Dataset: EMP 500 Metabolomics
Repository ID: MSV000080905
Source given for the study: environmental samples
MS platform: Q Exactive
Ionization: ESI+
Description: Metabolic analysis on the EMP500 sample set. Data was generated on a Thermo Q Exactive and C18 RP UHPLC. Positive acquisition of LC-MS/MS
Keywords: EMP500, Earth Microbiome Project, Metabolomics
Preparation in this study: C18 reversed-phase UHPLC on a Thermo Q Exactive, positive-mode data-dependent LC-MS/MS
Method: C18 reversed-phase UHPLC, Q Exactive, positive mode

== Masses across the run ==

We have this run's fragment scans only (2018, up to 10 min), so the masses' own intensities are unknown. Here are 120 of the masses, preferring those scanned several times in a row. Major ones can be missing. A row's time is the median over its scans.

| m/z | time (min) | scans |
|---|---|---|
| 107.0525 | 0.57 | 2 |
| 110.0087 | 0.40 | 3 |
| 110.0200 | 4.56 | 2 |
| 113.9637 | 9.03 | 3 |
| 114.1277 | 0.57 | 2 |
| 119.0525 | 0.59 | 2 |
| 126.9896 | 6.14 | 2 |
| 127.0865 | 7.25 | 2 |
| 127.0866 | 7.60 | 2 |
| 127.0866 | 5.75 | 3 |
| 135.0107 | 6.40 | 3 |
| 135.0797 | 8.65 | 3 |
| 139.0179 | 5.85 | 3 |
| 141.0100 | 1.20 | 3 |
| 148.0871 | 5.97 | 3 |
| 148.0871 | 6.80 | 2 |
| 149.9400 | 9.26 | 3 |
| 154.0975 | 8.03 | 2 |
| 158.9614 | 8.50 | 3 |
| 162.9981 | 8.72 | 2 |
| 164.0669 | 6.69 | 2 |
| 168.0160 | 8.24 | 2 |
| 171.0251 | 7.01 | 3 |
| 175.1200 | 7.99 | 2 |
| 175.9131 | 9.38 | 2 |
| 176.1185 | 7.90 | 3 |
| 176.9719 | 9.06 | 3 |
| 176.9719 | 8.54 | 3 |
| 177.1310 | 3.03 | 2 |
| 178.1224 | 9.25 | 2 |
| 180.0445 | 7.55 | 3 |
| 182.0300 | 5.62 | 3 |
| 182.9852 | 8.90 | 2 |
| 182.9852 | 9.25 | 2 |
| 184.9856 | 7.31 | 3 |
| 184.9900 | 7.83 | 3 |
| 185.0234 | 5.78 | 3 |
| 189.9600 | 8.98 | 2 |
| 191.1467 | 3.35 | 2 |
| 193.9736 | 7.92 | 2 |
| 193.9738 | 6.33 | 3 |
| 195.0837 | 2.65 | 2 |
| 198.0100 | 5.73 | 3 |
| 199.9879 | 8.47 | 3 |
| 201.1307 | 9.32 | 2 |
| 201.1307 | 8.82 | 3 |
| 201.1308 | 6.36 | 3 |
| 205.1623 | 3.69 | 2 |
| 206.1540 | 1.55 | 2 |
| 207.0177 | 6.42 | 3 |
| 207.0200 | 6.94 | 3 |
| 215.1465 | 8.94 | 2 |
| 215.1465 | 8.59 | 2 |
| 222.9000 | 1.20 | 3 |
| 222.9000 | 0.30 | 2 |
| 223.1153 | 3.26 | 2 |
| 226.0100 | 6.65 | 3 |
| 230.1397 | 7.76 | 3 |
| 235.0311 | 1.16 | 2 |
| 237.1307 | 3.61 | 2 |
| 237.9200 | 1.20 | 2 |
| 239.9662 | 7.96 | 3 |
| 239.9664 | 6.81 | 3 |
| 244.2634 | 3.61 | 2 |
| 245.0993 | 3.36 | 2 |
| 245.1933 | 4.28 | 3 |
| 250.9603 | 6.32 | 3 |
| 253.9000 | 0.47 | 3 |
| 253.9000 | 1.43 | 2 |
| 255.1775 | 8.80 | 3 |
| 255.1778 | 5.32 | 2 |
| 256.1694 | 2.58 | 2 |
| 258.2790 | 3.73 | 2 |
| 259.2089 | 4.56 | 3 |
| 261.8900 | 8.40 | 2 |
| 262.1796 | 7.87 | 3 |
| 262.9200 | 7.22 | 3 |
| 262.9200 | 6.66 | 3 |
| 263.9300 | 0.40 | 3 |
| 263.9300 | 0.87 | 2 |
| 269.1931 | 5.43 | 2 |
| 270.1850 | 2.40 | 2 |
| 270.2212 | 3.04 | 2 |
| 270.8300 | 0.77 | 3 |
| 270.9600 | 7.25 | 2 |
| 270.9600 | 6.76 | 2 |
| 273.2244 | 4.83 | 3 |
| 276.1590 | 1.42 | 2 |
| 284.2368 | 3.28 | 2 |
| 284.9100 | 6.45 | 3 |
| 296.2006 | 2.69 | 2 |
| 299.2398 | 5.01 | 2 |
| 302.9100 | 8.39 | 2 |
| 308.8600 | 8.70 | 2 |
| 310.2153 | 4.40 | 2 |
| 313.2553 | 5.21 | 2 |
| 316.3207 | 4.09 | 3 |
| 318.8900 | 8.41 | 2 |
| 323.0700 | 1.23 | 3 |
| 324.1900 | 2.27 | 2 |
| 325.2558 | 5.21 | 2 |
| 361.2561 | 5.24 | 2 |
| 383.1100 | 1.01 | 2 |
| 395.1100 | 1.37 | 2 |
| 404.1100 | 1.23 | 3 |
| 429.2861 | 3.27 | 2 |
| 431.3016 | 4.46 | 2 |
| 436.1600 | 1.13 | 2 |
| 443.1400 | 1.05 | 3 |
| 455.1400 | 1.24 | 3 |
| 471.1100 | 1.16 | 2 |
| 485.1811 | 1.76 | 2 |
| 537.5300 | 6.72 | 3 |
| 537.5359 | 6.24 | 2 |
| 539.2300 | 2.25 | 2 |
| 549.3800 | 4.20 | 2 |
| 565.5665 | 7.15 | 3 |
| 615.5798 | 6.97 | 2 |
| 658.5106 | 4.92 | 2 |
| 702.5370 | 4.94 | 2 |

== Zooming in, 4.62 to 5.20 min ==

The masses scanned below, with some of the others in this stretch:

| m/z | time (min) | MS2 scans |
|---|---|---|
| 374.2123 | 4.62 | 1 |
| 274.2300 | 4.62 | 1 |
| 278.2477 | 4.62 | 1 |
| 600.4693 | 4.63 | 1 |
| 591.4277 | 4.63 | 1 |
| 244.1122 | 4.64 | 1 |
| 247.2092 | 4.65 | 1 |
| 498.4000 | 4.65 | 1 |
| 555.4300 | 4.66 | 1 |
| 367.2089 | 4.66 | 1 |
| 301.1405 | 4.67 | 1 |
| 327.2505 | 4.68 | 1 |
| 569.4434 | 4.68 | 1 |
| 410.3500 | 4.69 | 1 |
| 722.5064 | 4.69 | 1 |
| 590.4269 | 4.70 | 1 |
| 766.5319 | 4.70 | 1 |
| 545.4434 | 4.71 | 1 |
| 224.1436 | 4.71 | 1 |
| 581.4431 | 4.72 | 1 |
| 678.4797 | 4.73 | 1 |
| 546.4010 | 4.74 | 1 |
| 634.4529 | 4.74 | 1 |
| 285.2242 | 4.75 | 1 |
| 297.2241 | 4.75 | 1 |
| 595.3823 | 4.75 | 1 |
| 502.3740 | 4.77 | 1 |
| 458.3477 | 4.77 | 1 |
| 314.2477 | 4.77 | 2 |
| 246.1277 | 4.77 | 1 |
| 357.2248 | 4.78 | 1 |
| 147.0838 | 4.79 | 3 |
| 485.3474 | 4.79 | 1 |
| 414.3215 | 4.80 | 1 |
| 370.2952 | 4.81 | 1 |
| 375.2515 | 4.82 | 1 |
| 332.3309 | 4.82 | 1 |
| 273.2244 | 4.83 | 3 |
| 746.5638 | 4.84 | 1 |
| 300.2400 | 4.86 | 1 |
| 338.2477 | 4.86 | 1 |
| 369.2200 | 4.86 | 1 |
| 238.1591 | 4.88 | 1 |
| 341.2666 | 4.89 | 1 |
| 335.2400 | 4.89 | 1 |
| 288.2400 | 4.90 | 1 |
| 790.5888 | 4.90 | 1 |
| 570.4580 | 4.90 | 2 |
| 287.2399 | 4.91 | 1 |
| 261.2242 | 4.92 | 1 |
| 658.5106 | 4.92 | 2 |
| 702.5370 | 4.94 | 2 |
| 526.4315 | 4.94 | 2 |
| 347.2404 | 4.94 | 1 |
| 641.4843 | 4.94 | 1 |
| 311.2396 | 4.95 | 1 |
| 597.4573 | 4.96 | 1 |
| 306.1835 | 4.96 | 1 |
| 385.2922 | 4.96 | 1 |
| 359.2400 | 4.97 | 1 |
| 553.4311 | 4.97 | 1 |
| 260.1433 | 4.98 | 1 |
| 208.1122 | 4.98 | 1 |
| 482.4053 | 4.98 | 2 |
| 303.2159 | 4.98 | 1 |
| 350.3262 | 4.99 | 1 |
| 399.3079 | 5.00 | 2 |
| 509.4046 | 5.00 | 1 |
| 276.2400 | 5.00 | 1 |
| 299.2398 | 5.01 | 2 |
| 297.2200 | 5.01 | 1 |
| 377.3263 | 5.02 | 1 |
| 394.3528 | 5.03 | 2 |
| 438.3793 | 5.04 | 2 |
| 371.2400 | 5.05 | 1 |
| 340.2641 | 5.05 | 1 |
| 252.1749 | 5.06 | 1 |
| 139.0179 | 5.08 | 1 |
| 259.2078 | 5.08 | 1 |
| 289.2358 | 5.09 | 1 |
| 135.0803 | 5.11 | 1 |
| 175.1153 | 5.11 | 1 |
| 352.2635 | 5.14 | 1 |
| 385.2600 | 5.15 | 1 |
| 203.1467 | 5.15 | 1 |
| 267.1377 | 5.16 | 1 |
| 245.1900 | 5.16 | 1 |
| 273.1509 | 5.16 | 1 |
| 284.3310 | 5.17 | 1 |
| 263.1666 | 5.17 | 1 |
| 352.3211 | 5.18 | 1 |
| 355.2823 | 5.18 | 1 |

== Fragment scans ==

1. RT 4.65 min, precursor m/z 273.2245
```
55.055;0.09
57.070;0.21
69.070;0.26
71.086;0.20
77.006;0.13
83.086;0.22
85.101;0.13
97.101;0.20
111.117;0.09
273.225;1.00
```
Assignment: By mass alone: 111.117 C8H15+, 97.101 C7H13+, 85.101 C6H13+, 83.086 C6H11+, 71.086 C5H11+, 69.070 C5H9+, 57.070 C4H9+, 55.055 C4H7+. Formula candidates: C16H33OS+, score 0.45.

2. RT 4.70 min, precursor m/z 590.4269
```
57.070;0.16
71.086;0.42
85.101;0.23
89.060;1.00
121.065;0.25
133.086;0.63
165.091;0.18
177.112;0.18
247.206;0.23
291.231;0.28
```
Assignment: [M+NH4]+ of C31H56O9; a weak lead is CCCCCCCCCc1ccc(OCCOCCOCCOCCOCCOCCOCCOCCO)cc1 or something close to it. Confidence 0.52. Likely class: Phenol ethers.
Structure candidates for C31H56O9 [M+NH4]+, most likely first: 30% CCCCCCCCCc1ccc(OCCOCCOCCOCCOCCOCCOCCOCCO)cc1; 20% CCCCCCC(C)(C)c1ccc(OCCOCCOCCOCCOCCOCCOCCOCCO)cc1; 50% something else
Annotated peaks: 291.231: C19H31O2+; 247.206: C17H27O+; 165.091: C10H13O2+; 121.065: C8H9O+; 85.101: C6H13+; 71.086: C5H11+; 57.070: C4H9+

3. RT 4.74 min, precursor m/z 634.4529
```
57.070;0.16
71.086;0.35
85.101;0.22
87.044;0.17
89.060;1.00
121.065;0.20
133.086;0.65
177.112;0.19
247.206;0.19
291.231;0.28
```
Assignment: Nonoxynol-9, C33H60O10, [M+NH4]+, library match (level 2). SMILES C(COCCOCCOc1ccc(CCCCCCCCC)cc1)OCCOCCOCCOCCOCCOCCO. (Phenol ethers).
Annotated peaks: 291.231: C19H31O2+ from *CCOCCOc1ccc(CCCCCCCCC)cc1; 247.206: C17H27O+ from *CCOc1ccc(CCCCCCCCC)cc1; 177.112: C8H17O4+ from *CCOCCOCCOCCO; 133.086: C6H13O3+ from *CCOCCOCCO; 121.065: C8H9O+; 89.060: C4H9O2+ from *CCOCCO; 87.044: C4H7O2+; 85.101: C6H13+ from *CCCCCC; 71.086: C5H11+ from *CCCCC; 57.070: C4H9+ from *CCCC

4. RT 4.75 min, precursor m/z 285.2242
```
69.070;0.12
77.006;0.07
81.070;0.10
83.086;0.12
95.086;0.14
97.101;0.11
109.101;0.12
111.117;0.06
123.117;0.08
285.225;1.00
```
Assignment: Likely formula C17H32OS ([M+H]+, ion C17H33OS+). Confidence 0.89.
Annotated peaks: 285.225: precursor; 123.117: C9H15+ (loss of C8H18OS); 111.117: C8H15+ (loss of C9H18OS); 109.101: C8H13+ (loss of C9H20OS); 97.101: C7H13+ (loss of C10H20OS); 95.086: C7H11+ (loss of C10H22OS); 83.086: C6H11+; 81.070: C6H9+; 77.006: C2H5OS+; 69.070: C5H9+

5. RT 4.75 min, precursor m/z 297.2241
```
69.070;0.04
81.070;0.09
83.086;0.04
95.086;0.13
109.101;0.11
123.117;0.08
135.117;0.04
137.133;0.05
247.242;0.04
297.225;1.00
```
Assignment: By mass alone: 137.133 C10H17+, 135.117 C10H15+, 123.117 C9H15+, 109.101 C8H13+, 95.086 C7H11+, 83.086 C6H11+, 81.070 C6H9+, 69.070 C5H9+. Formula candidates: C18H33OS+, score 0.17.

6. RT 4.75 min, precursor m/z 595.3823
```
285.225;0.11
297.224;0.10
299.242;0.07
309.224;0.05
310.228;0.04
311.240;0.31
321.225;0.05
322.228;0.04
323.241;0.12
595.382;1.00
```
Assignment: Comes out with scan 2, and together they fit one molecule, C31H56O9, as [M+NH4]+ there and [M+Na]+ here. So this ion is probably C31H56NaO9+.

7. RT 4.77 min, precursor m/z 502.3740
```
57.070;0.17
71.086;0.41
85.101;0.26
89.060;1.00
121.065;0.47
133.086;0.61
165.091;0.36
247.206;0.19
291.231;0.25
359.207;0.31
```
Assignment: The ion is C27H52NO7+. Confidence 1.00. Likely class: Benzene and substituted derivatives.
Annotated peaks: 359.207: C18H31O7+ (loss of C9H21N); 247.206: C17H27O+; 165.091: C10H13O2+; 121.065: C8H9O+; 85.101: C6H13+; 71.086: C5H11+; 57.070: C4H9+

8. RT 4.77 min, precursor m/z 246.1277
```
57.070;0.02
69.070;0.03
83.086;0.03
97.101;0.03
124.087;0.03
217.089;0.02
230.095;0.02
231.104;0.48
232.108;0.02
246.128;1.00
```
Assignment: The ion is C18H16N+. Confidence 1.00.
Annotated peaks: 246.128: precursor; 231.104: C17H13N+•; 69.070: C5H9+ (loss of C13H7N); 57.070: C4H9+ (loss of C14H7N)

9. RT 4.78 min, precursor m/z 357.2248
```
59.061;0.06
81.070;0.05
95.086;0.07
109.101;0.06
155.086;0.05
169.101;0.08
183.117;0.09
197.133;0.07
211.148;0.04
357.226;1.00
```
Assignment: By mass alone: 169.101 C13H13+, 155.086 C12H11+, 109.101 C8H13+, 95.086 C7H11+, 81.070 C6H9+, 59.061 C2H7N2+.

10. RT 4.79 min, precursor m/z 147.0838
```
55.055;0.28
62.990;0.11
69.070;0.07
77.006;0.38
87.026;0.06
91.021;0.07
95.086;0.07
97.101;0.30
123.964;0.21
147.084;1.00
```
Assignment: Likely formula C7H14OS ([M+H]+, ion C7H15OS+). Confidence 0.84.
Annotated peaks: 147.084: precursor; 97.101: C7H13+ (loss of H2OS); 95.086: C7H11+; 91.021: C3H7OS+ (loss of C4H8); 87.026: C4H7S+ (loss of C3H8O); 77.006: C2H5OS+ (loss of C5H10); 69.070: C5H9+ (loss of C2H6OS); 62.990: CH3OS+ (loss of C6H12); 55.055: C4H7+ (loss of C3H8OS)

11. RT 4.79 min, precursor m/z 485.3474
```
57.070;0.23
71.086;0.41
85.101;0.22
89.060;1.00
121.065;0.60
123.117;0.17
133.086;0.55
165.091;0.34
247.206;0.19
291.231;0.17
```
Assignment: [M+H]+ of C27H48O7; a weak lead is CCCCCCCCCc1ccc(OCCOCCOCCOCCOCCOCCO)cc1 or something close to it. Confidence 0.52. Likely class: Phenol ethers.
Structure candidates for C27H48O7 [M+H]+, most likely first: 32% CCCCCCCCCc1ccc(OCCOCCOCCOCCOCCOCCO)cc1; 12% CCCCCCC(C)(C)c1ccc(OCCOCCOCCOCCOCCOCCO)cc1; 4% CCC(C)CCC(CC)c1ccc(OCCOCCOCCOCCOCCOCCO)cc1; 52% something else
Annotated peaks: 247.206: C17H27O+; 165.091: C10H13O2+; 123.117: C9H15+; 121.065: C8H9O+; 85.101: C6H13+; 71.086: C5H11+; 57.070: C4H9+

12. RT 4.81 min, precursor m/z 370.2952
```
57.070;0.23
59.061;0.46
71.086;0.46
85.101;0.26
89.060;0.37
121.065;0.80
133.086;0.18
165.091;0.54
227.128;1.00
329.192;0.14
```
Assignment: The ion is C21H40NO4+. Confidence 1.00.
Annotated peaks: 227.128: C12H19O4+ (loss of C9H21N); 165.091: C10H13O2+; 121.065: C8H9O+; 85.101: C6H13+; 71.086: C5H11+; 57.070: C4H9+

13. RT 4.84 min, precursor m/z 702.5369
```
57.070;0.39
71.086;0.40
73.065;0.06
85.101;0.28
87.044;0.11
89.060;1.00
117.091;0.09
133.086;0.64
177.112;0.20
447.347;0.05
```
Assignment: Likely formula C35H72O12 ([M+NH4]+, ion C35H76NO12+). Confidence 0.96. Likely class: Organooxygen compounds.
Annotated peaks: 177.112: C8H17O4+; 133.086: C6H13O3+; 117.091: C6H13O2+; 89.060: C4H9O2+; 87.044: C4H7O2+; 85.101: C6H13+; 73.065: C4H9O+; 71.086: C5H11+; 57.070: C4H9+

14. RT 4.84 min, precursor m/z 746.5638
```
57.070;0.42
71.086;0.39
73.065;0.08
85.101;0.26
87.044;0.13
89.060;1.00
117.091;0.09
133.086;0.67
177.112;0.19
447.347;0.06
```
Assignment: Likely formula C37H76O13 ([M+NH4]+, ion C37H80NO13+). Confidence 0.98. Likely class: Organooxygen compounds.
Annotated peaks: 177.112: C8H17O4+; 133.086: C6H13O3+; 117.091: C6H13O2+; 89.060: C4H9O2+; 87.044: C4H7O2+; 85.101: C6H13+; 73.065: C4H9O+; 71.086: C5H11+; 57.070: C4H9+

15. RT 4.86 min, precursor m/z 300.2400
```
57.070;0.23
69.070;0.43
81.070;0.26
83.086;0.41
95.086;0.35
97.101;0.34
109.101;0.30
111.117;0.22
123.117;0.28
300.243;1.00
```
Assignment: By mass alone: 123.117 C9H15+, 111.117 C8H15+, 109.101 C8H13+, 97.101 C7H13+, 95.086 C7H11+, 83.086 C6H11+, 81.070 C6H9+, 69.070 C5H9+, 57.070 C4H9+.

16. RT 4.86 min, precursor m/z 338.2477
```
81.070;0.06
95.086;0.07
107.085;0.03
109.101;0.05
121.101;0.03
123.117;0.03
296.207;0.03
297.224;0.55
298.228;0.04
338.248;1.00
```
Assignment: Tentative composition C23H32NO+.

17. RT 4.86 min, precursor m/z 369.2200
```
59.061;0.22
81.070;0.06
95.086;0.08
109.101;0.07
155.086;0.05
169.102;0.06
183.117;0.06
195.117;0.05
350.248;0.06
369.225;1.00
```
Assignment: By mass alone: 169.102 C13H13+, 155.086 C12H11+, 109.101 C8H13+, 95.086 C7H11+, 81.070 C6H9+, 59.061 C2H7N2+. Formula candidates: C19H33N2O3S+, score 0.21.

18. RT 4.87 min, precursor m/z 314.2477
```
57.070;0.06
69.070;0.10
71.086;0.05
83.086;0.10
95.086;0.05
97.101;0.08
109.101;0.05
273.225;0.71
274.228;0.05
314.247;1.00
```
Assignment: Tentative composition C21H32NO+. This scan alone may not settle the call.

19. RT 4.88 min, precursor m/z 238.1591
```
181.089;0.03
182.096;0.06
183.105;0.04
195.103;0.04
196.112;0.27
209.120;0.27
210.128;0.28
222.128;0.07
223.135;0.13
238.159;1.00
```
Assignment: The ion is C17H20N+. Confidence 1.00. Likely class: Indoles and derivatives.
Annotated peaks: 238.159: precursor; 223.135: C16H17N+•; 222.128: C16H16N+ (loss of CH4); 210.128: C15H16N+ (loss of C2H4); 209.120: C15H15N+•; 196.112: C14H14N+ (loss of C3H6); 195.103: C14H13N+•; 183.105: C13H13N+•; 182.096: C13H12N+ (loss of C4H8); 181.089: C13H11N+•

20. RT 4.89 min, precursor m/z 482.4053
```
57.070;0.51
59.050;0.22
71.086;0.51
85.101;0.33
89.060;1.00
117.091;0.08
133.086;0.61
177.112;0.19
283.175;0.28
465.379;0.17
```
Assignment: Likely formula C25H52O7 ([M+NH4]+, ion C25H56NO7+). Confidence 0.99. Likely class: Organooxygen compounds.
Annotated peaks: 465.379: C25H53O7+ (loss of NH3); 283.175: C12H27O7+ (loss of C13H29N); 117.091: C6H13O2+; 85.101: C6H13+; 71.086: C5H11+; 59.050: C3H7O+; 57.070: C4H9+

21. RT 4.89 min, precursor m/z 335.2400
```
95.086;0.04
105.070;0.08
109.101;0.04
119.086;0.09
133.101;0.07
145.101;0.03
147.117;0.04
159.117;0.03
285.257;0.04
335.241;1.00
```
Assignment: Formula candidates: C21H35OS+, score 0.83. Assuming C21H35OS+: assigned product ions: 285.257 C21H33+, 159.117 C12H15+, 147.117 C11H15+, 145.101 C11H13+, 133.101 C10H13+, 119.086 C9H11+, 109.101 C8H13+, 105.070 C8H9+, 95.086 C7H11+.

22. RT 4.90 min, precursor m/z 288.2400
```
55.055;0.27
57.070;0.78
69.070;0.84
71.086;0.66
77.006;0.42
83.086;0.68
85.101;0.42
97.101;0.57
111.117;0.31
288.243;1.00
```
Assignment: By mass alone: 111.117 C8H15+, 97.101 C7H13+, 85.101 C6H13+, 83.086 C6H11+, 71.086 C5H11+, 69.070 C5H9+, 57.070 C4H9+, 55.055 C4H7+.

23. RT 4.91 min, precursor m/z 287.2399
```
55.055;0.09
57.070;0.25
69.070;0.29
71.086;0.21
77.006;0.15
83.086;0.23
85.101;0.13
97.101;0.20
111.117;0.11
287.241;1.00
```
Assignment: By mass alone: 111.117 C8H15+, 97.101 C7H13+, 85.101 C6H13+, 83.086 C6H11+, 71.086 C5H11+, 69.070 C5H9+, 57.070 C4H9+, 55.055 C4H7+. Formula candidates: C17H35OS+, score 0.18. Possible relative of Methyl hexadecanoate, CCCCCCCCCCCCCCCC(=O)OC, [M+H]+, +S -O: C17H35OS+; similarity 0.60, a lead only.

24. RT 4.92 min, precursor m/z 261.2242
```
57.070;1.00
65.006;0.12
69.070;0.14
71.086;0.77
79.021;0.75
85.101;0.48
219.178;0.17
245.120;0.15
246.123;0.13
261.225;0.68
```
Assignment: Mass differences fit C3H6 to 219.178. By mass alone: 85.101 C6H13+, 71.086 C5H11+, 57.070 C4H9+. Formula candidates: C15H33OS+, score 0.21.

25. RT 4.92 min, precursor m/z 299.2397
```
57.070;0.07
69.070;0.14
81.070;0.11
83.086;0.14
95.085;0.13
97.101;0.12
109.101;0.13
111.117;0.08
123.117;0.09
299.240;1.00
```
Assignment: Formula only (level 4): ion C18H35OS+; adduct uncertain.
Annotated peaks: 299.240: precursor; 123.117: C9H15+ (loss of C9H20OS); 111.117: C8H15+ (loss of C10H20OS); 109.101: C8H13+ (loss of C10H22OS); 97.101: C7H13+; 95.085: C7H11+; 83.086: C6H11+; 81.070: C6H9+; 69.070: C5H9+; 57.070: C4H9+

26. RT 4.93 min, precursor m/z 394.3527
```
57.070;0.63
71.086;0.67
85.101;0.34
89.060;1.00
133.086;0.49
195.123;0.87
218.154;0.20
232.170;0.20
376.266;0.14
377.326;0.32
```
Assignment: Likely formula C21H44O5 ([M+NH4]+, ion C21H48NO5+). Confidence 0.95. Likely class: Organooxygen compounds.
Annotated peaks: 377.326: C21H45O5+ (loss of NH3); 195.123: C8H19O5+ (loss of C13H29N); 85.101: C6H13+; 71.086: C5H11+; 57.070: C4H9+

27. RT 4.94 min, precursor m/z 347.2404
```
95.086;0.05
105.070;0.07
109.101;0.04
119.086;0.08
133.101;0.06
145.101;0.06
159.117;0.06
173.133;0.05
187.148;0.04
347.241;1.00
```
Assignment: By mass alone: 173.133 C13H17+, 159.117 C12H15+, 145.101 C11H13+, 133.101 C10H13+, 119.086 C9H11+, 109.101 C8H13+, 105.070 C8H9+, 95.086 C7H11+.

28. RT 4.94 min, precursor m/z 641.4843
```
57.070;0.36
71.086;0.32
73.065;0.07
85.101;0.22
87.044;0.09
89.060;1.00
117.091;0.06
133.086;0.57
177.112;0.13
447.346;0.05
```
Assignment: Likely formula C33H68O11 ([M+H]+, ion C33H69O11+). Confidence 0.99. Likely class: Organooxygen compounds.
Annotated peaks: 177.112: C8H17O4+; 133.086: C6H13O3+; 117.091: C6H13O2+; 89.060: C4H9O2+; 87.044: C4H7O2+; 85.101: C6H13+; 73.065: C4H9O+; 71.086: C5H11+; 57.070: C4H9+

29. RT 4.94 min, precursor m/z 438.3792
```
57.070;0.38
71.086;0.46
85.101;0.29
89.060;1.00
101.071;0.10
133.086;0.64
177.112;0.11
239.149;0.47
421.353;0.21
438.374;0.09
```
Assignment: Likely formula C23H48O6 ([M+NH4]+, ion C23H52NO6+). Confidence 0.98. Likely class: Organooxygen compounds.
Annotated peaks: 438.374: precursor; 421.353: C23H49O6+ (loss of NH3); 239.149: C10H23O6+ (loss of C13H29N); 85.101: C6H13+; 71.086: C5H11+; 57.070: C4H9+

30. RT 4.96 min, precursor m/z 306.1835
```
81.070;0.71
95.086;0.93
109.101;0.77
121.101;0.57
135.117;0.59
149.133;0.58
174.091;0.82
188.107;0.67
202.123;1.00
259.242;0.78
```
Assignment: By mass alone: 149.133 C11H17+, 135.117 C10H15+, 121.101 C9H13+, 109.101 C8H13+, 95.086 C7H11+, 81.070 C6H9+.

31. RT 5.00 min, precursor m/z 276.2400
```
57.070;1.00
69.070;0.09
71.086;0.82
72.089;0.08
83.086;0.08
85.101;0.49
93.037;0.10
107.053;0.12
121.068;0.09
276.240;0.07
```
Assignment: By mass alone: 85.101 C6H13+, 83.086 C6H11+, 71.086 C5H11+, 69.070 C5H9+, 57.070 C4H9+.

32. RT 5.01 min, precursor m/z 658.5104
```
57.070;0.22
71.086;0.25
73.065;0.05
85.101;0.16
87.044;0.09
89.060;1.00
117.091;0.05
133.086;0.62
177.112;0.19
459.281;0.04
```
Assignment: Elutes with scan 28, and the two masses fit one molecule, C33H68O11, as [M+H]+ there and [M+NH4]+ here. [M+NH4]+ of C33H68O11; a weak lead is C13-Alcohol-10-ethoxylate, CCCCCCCCCCCCCOCCOCCOCCOCCOCCOCCOCCOCCOCCOCCO or something close to it. Confidence 0.53. Likely class: Organooxygen compounds.
Structure candidates for C33H68O11 [M+NH4]+, most likely first: 38% C13-Alcohol-10-ethoxylate, CCCCCCCCCCCCCOCCOCCOCCOCCOCCOCCOCCOCCOCCOCCO; 4% CC(C)CCCCCCCCCCOCCOCCOCCOCCOCCOCCOCCOCCOCCOCCO; 58% something else
Annotated peaks: 459.281: C20H43O11+ (loss of C13H29N); 177.112: C8H17O4+; 133.086: C6H13O3+; 117.091: C6H13O2+; 89.060: C4H9O2+; 87.044: C4H7O2+; 85.101: C6H13+; 73.065: C4H9O+; 71.086: C5H11+; 57.070: C4H9+

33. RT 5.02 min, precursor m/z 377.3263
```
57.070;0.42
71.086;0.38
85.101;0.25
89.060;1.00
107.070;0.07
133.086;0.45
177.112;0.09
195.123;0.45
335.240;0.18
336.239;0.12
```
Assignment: Elutes with scan 26, and the two masses fit one molecule, C21H44O5, as [M+NH4]+ there and [M+H]+ here. [M+H]+ of C21H44O5; a weak lead is 2-[2-[2-(2-tridecoxyethoxy)ethoxy]ethoxy]ethanol, CCCCCCCCCCCCCOCCOCCOCCOCCO or something close to it. Confidence 0.56.
Annotated peaks: 195.123: C8H19O5+ (loss of C13H26); 107.070: C4H11O3+; 85.101: C6H13+; 71.086: C5H11+; 57.070: C4H9+

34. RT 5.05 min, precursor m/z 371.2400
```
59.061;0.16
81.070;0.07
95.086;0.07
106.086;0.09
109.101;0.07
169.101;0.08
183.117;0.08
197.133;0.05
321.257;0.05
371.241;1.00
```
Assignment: By mass alone: 169.101 C13H13+, 109.101 C8H13+, 106.086 C4H12NO2+, 95.086 C7H11+, 81.070 C6H9+, 59.061 C2H7N2+. Formula candidates: C16H31N6O4+, score 0.24.

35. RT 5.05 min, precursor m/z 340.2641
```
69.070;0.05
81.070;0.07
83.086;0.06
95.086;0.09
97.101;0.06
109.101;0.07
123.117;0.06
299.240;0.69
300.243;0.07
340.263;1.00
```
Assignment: By mass alone: 123.117 C9H15+, 109.101 C8H13+, 97.101 C7H13+, 95.086 C7H11+, 83.086 C6H11+, 81.070 C6H9+, 69.070 C5H9+.

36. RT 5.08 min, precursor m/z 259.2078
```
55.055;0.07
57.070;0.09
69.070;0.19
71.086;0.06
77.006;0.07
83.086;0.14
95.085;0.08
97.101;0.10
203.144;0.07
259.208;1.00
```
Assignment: Tentative composition C15H31OS+. Confidence 0.59.
Annotated peaks: 259.208: precursor; 97.101: C7H13+ (loss of C8H18OS); 95.085: C7H11+; 83.086: C6H11+ (loss of C9H20OS); 77.006: C2H5OS+ (loss of C13H26); 71.086: C5H11+ (loss of C10H20OS); 69.070: C5H9+ (loss of C10H22OS); 57.070: C4H9+; 55.055: C4H7+

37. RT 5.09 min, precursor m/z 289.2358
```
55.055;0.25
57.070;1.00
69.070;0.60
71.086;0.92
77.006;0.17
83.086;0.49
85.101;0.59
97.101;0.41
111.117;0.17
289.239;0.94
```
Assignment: By mass alone: 111.117 C8H15+, 97.101 C7H13+, 85.101 C6H13+, 83.086 C6H11+, 71.086 C5H11+, 69.070 C5H9+, 57.070 C4H9+, 55.055 C4H7+.

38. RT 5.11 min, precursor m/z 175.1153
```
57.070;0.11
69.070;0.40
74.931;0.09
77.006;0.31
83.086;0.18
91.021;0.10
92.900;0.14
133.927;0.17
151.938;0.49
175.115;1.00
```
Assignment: Tentative composition C9H19OS+. Confidence 0.55.
Structure candidates for C9H18OS [M+H]+, most likely first: 13% CCCCCCCCC=S=O (in silico); 87% something else
Annotated peaks: 175.115: precursor; 91.021: C3H7OS+ (loss of C6H12); 83.086: C6H11+ (loss of C3H8OS); 77.006: C2H5OS+ (loss of C7H14); 69.070: C5H9+ (loss of C4H10OS); 57.070: C4H9+ (loss of C5H10OS)

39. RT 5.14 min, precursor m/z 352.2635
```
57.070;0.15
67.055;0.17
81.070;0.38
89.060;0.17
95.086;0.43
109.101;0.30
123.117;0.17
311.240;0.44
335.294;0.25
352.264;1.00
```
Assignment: Tentative composition C24H34NO+. Another ion of the same compound would help confirm this. Confidence 0.59.
Annotated peaks: 352.264: precursor; 123.117: C9H15+; 109.101: C8H13+; 95.086: C7H11+; 81.070: C6H9+; 67.055: C5H7+; 57.070: C4H9+

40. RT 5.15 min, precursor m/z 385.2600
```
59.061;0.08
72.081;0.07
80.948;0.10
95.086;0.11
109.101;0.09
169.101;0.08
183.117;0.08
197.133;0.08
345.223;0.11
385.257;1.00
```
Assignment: By mass alone: 169.101 C13H13+, 109.101 C8H13+, 95.086 C7H11+, 72.081 C4H10N+, 59.061 C2H7N2+.

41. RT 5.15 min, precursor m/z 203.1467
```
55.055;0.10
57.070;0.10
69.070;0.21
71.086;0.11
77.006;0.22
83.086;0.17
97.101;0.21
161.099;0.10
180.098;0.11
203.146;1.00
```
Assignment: Likely formula C11H22OS ([M+H]+, ion C11H23OS+). Confidence 0.74.
Annotated peaks: 203.146: precursor; 161.099: C8H17OS+ (loss of C3H6); 97.101: C7H13+ (loss of C4H10OS); 83.086: C6H11+ (loss of C5H12OS); 77.006: C2H5OS+ (loss of C9H18); 71.086: C5H11+ (loss of C6H12OS); 69.070: C5H9+ (loss of C6H14OS); 57.070: C4H9+ (loss of C7H14OS); 55.055: C4H7+ (loss of C7H16OS)

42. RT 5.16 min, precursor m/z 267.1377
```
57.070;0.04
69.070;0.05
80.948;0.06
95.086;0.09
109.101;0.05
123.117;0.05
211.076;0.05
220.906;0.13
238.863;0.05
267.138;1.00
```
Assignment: Tentative composition C18H19O2+. The call may need more than this one scan. Confidence 0.56.
Annotated peaks: 267.138: precursor; 211.076: C14H11O2+ (loss of C4H8); 109.101: C8H13+ (loss of C10H6O2); 95.086: C7H11+ (loss of C11H8O2); 69.070: C5H9+ (loss of C13H10O2); 57.070: C4H9+

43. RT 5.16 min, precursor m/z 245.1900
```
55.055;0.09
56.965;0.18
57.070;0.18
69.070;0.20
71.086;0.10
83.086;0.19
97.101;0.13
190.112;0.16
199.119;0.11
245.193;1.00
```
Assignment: Formula candidates: C17H25O+, score 0.90. Assuming C17H25O+: peaks explained: 97.101 C7H13+, 83.086 C6H11+, 71.086 C5H11+, 69.070 C5H9+, 57.070 C4H9+, 55.055 C4H7+.

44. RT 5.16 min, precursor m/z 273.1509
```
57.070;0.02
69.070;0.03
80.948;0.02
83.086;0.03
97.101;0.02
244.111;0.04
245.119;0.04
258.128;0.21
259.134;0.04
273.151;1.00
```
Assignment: Likely formula C15H17FN4 ([M+H]+, ion C15H18FN4+). This scan alone may not settle the call. Confidence 0.72.
Annotated peaks: 273.151: precursor; 258.128: C14H15FN4+•; 245.119: C13H14FN4+ (loss of C2H4); 244.111: C13H13FN4+•; 97.101: C7H13+ (loss of C8H5FN4); 83.086: C6H11+ (loss of C9H7FN4); 69.070: C5H9+; 57.070: C4H9+

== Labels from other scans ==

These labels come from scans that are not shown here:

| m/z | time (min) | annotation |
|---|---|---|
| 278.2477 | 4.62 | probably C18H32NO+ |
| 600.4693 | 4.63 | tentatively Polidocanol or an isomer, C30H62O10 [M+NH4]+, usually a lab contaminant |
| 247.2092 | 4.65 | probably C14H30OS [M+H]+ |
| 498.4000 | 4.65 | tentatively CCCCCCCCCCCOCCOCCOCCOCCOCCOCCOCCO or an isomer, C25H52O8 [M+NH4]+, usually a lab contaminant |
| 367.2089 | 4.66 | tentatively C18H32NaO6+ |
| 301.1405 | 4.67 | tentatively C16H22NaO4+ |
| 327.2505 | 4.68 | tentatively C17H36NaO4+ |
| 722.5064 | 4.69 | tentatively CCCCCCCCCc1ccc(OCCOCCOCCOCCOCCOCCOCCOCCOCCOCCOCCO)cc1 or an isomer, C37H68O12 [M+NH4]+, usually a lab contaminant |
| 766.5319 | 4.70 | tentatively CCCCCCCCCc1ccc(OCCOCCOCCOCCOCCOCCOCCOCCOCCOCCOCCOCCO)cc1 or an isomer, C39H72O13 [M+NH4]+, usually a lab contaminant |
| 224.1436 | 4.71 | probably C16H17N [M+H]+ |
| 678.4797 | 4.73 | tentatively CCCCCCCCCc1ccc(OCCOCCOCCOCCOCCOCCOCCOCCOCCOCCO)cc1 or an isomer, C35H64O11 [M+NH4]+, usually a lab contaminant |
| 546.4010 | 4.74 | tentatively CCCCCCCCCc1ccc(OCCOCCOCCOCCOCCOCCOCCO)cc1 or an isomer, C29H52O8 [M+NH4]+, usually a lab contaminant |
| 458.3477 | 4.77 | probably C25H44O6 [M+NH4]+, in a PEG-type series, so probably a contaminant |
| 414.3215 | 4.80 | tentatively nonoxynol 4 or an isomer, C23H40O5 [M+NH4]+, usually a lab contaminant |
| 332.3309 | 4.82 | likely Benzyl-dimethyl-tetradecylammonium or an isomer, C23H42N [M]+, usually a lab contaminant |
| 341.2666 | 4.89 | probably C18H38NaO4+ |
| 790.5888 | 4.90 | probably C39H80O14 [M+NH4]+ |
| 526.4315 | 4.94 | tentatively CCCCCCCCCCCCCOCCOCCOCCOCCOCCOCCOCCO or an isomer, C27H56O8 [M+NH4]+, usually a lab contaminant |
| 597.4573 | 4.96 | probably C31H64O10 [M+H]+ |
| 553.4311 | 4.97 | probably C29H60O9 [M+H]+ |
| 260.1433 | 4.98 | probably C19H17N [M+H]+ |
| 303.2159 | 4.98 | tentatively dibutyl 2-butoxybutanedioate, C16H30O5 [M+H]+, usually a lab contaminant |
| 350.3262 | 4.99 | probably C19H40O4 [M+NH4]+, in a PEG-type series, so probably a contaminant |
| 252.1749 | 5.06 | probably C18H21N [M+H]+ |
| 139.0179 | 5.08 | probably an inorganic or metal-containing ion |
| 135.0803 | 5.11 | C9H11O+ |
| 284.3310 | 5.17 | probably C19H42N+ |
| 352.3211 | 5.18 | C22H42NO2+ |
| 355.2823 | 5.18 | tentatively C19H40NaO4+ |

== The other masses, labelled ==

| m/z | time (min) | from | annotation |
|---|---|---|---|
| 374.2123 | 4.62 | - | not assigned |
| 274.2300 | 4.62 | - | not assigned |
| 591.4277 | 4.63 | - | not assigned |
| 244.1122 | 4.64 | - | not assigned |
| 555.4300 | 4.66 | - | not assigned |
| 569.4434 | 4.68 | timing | probably [2M+H]+ of the molecule that gives 285.2242 (C17H32OS) |
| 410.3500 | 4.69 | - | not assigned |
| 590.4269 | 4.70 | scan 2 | tentatively CCCCCCCCCc1ccc(OCCOCCOCCOCCOCCOCCOCCOCCO)cc1 or an isomer, C31H56O9 [M+NH4]+, usually a lab contaminant |
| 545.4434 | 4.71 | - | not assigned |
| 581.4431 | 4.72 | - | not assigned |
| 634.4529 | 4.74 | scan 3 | putatively Nonoxynol-9, C33H60O10 [M+NH4]+, usually a lab contaminant |
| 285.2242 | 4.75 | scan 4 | probably C17H32OS [M+H]+ |
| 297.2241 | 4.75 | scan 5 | not assigned |
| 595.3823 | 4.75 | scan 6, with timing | probably [M+Na]+ of the molecule that gives 590.4269 (tentatively CCCCCCCCCc1ccc(OCCOCCOCCOCCOCCOCCOCCOCCO)cc1 or an isomer), usually a lab contaminant |
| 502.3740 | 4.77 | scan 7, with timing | probably [M+NH4]+ of the molecule that gives 485.3474 (tentatively CCCCCCCCCc1ccc(OCCOCCOCCOCCOCCOCCO)cc1 or an isomer), usually a lab contaminant |
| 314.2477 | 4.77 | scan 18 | tentatively C21H32NO+ |
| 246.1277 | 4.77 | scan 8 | C18H16N+ |
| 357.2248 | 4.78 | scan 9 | not assigned |
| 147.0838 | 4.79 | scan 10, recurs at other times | probably C7H14OS [M+H]+ (perhaps background, or a peak's tail) |
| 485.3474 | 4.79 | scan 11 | tentatively CCCCCCCCCc1ccc(OCCOCCOCCOCCOCCOCCO)cc1 or an isomer, C27H48O7 [M+H]+, usually a lab contaminant |
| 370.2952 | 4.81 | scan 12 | C21H40NO4+, in a PEG-type series, so probably a contaminant |
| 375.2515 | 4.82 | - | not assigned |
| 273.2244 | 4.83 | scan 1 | not assigned |
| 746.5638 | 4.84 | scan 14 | probably C37H76O13 [M+NH4]+ |
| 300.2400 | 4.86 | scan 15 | not assigned |
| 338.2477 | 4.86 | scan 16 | tentatively C23H32NO+ |
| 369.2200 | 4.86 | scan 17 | not assigned |
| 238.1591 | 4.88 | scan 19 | C17H20N+ |
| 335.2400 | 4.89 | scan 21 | not assigned |
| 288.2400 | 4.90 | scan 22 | not assigned |
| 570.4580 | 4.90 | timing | probably [M+NH4]+ of the molecule that gives 553.4311 (C29H60O9) |
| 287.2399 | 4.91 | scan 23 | not assigned |
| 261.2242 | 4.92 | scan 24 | not assigned |
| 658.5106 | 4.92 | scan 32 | tentatively C13-Alcohol-10-ethoxylate or an isomer, C33H68O11 [M+NH4]+, usually a lab contaminant |
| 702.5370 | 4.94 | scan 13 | probably C35H72O12 [M+NH4]+ |
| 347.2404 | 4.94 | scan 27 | not assigned |
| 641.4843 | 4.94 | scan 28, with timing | probably [M+H]+ of the molecule that gives 658.5106 (tentatively C13-Alcohol-10-ethoxylate or an isomer), usually a lab contaminant |
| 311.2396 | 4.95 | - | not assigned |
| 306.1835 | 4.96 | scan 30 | not assigned |
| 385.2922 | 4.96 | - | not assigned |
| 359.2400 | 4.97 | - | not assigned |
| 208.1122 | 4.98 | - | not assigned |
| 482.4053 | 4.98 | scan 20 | probably C25H52O7 [M+NH4]+, in a PEG-type series, so probably a contaminant |
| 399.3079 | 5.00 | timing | probably [M+Na]+ of the molecule that gives 377.3263 (C21H44O5), usually a lab contaminant |
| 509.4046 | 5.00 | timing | probably [M+H]+ of the molecule that gives 526.4315 (tentatively CCCCCCCCCCCCCOCCOCCOCCOCCOCCOCCOCCO or an isomer), usually a lab contaminant |
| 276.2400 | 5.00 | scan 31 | not assigned |
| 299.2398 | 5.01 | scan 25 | C18H35OS+ |
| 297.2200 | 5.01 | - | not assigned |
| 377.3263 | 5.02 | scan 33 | tentatively 2-[2-[2-(2-tridecoxyethoxy)ethoxy]ethoxy]ethanol or an isomer, C21H44O5 [M+H]+, usually a lab contaminant |
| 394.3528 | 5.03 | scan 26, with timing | probably [M+NH4]+ of the molecule that gives 377.3263 (C21H44O5), usually a lab contaminant |
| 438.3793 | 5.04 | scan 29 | probably C23H48O6 [M+NH4]+, in a PEG-type series, so probably a contaminant |
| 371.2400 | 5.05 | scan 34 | not assigned |
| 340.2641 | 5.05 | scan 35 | not assigned |
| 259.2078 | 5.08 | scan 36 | tentatively C15H31OS+ |
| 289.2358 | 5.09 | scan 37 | not assigned |
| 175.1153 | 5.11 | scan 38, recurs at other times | tentatively C9H19OS+ (perhaps background, or a peak's tail) |
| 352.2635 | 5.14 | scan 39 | tentatively C24H34NO+ |
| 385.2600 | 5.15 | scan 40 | not assigned |
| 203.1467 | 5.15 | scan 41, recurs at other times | probably C11H22OS [M+H]+ (perhaps background, or a peak's tail) |
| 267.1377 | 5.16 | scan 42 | tentatively C18H19O2+ |
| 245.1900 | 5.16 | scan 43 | not assigned |
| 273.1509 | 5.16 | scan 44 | probably C15H17FN4 [M+H]+ |
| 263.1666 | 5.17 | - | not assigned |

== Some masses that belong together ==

- At 4.70 min, 2 masses probably come from one molecule, tentatively CCCCCCCCCc1ccc(OCCOCCOCCOCCOCCOCCOCCOCCO)cc1 or an isomer (C31H56O9), usually a lab contaminant: 590.4269 [M+NH4]+ and 595.3823 [M+Na]+.
- At 4.75 min, 2 masses probably come from one molecule, C17H32OS: 285.2242 [M+H]+ and 569.4434 [2M+H]+.
- At 4.79 min, 2 masses probably come from one molecule, tentatively CCCCCCCCCc1ccc(OCCOCCOCCOCCOCCOCCO)cc1 or an isomer (C27H48O7), usually a lab contaminant: 485.3474 [M+H]+ and 502.3740 [M+NH4]+.
- At 4.92 min, 2 masses probably come from one molecule, tentatively C13-Alcohol-10-ethoxylate or an isomer (C33H68O11), usually a lab contaminant: 658.5106 [M+NH4]+ and 641.4843 [M+H]+.
- At 4.94 min, 2 masses probably come from one molecule, tentatively CCCCCCCCCCCCCOCCOCCOCCOCCOCCOCCOCCO or an isomer (C27H56O8), usually a lab contaminant: 526.4315 [M+NH4]+ and 509.4046 [M+H]+.
- At 4.97 min, 2 masses probably come from one molecule, C29H60O9: 553.4311 [M+H]+ and 570.4580 [M+NH4]+.
- At 5.02 min, 3 masses probably come from one molecule, tentatively 2-[2-[2-(2-tridecoxyethoxy)ethoxy]ethoxy]ethanol or an isomer (C21H44O5), usually a lab contaminant: 377.3263 [M+H]+, 399.3079 [M+Na]+ and 394.3528 [M+NH4]+.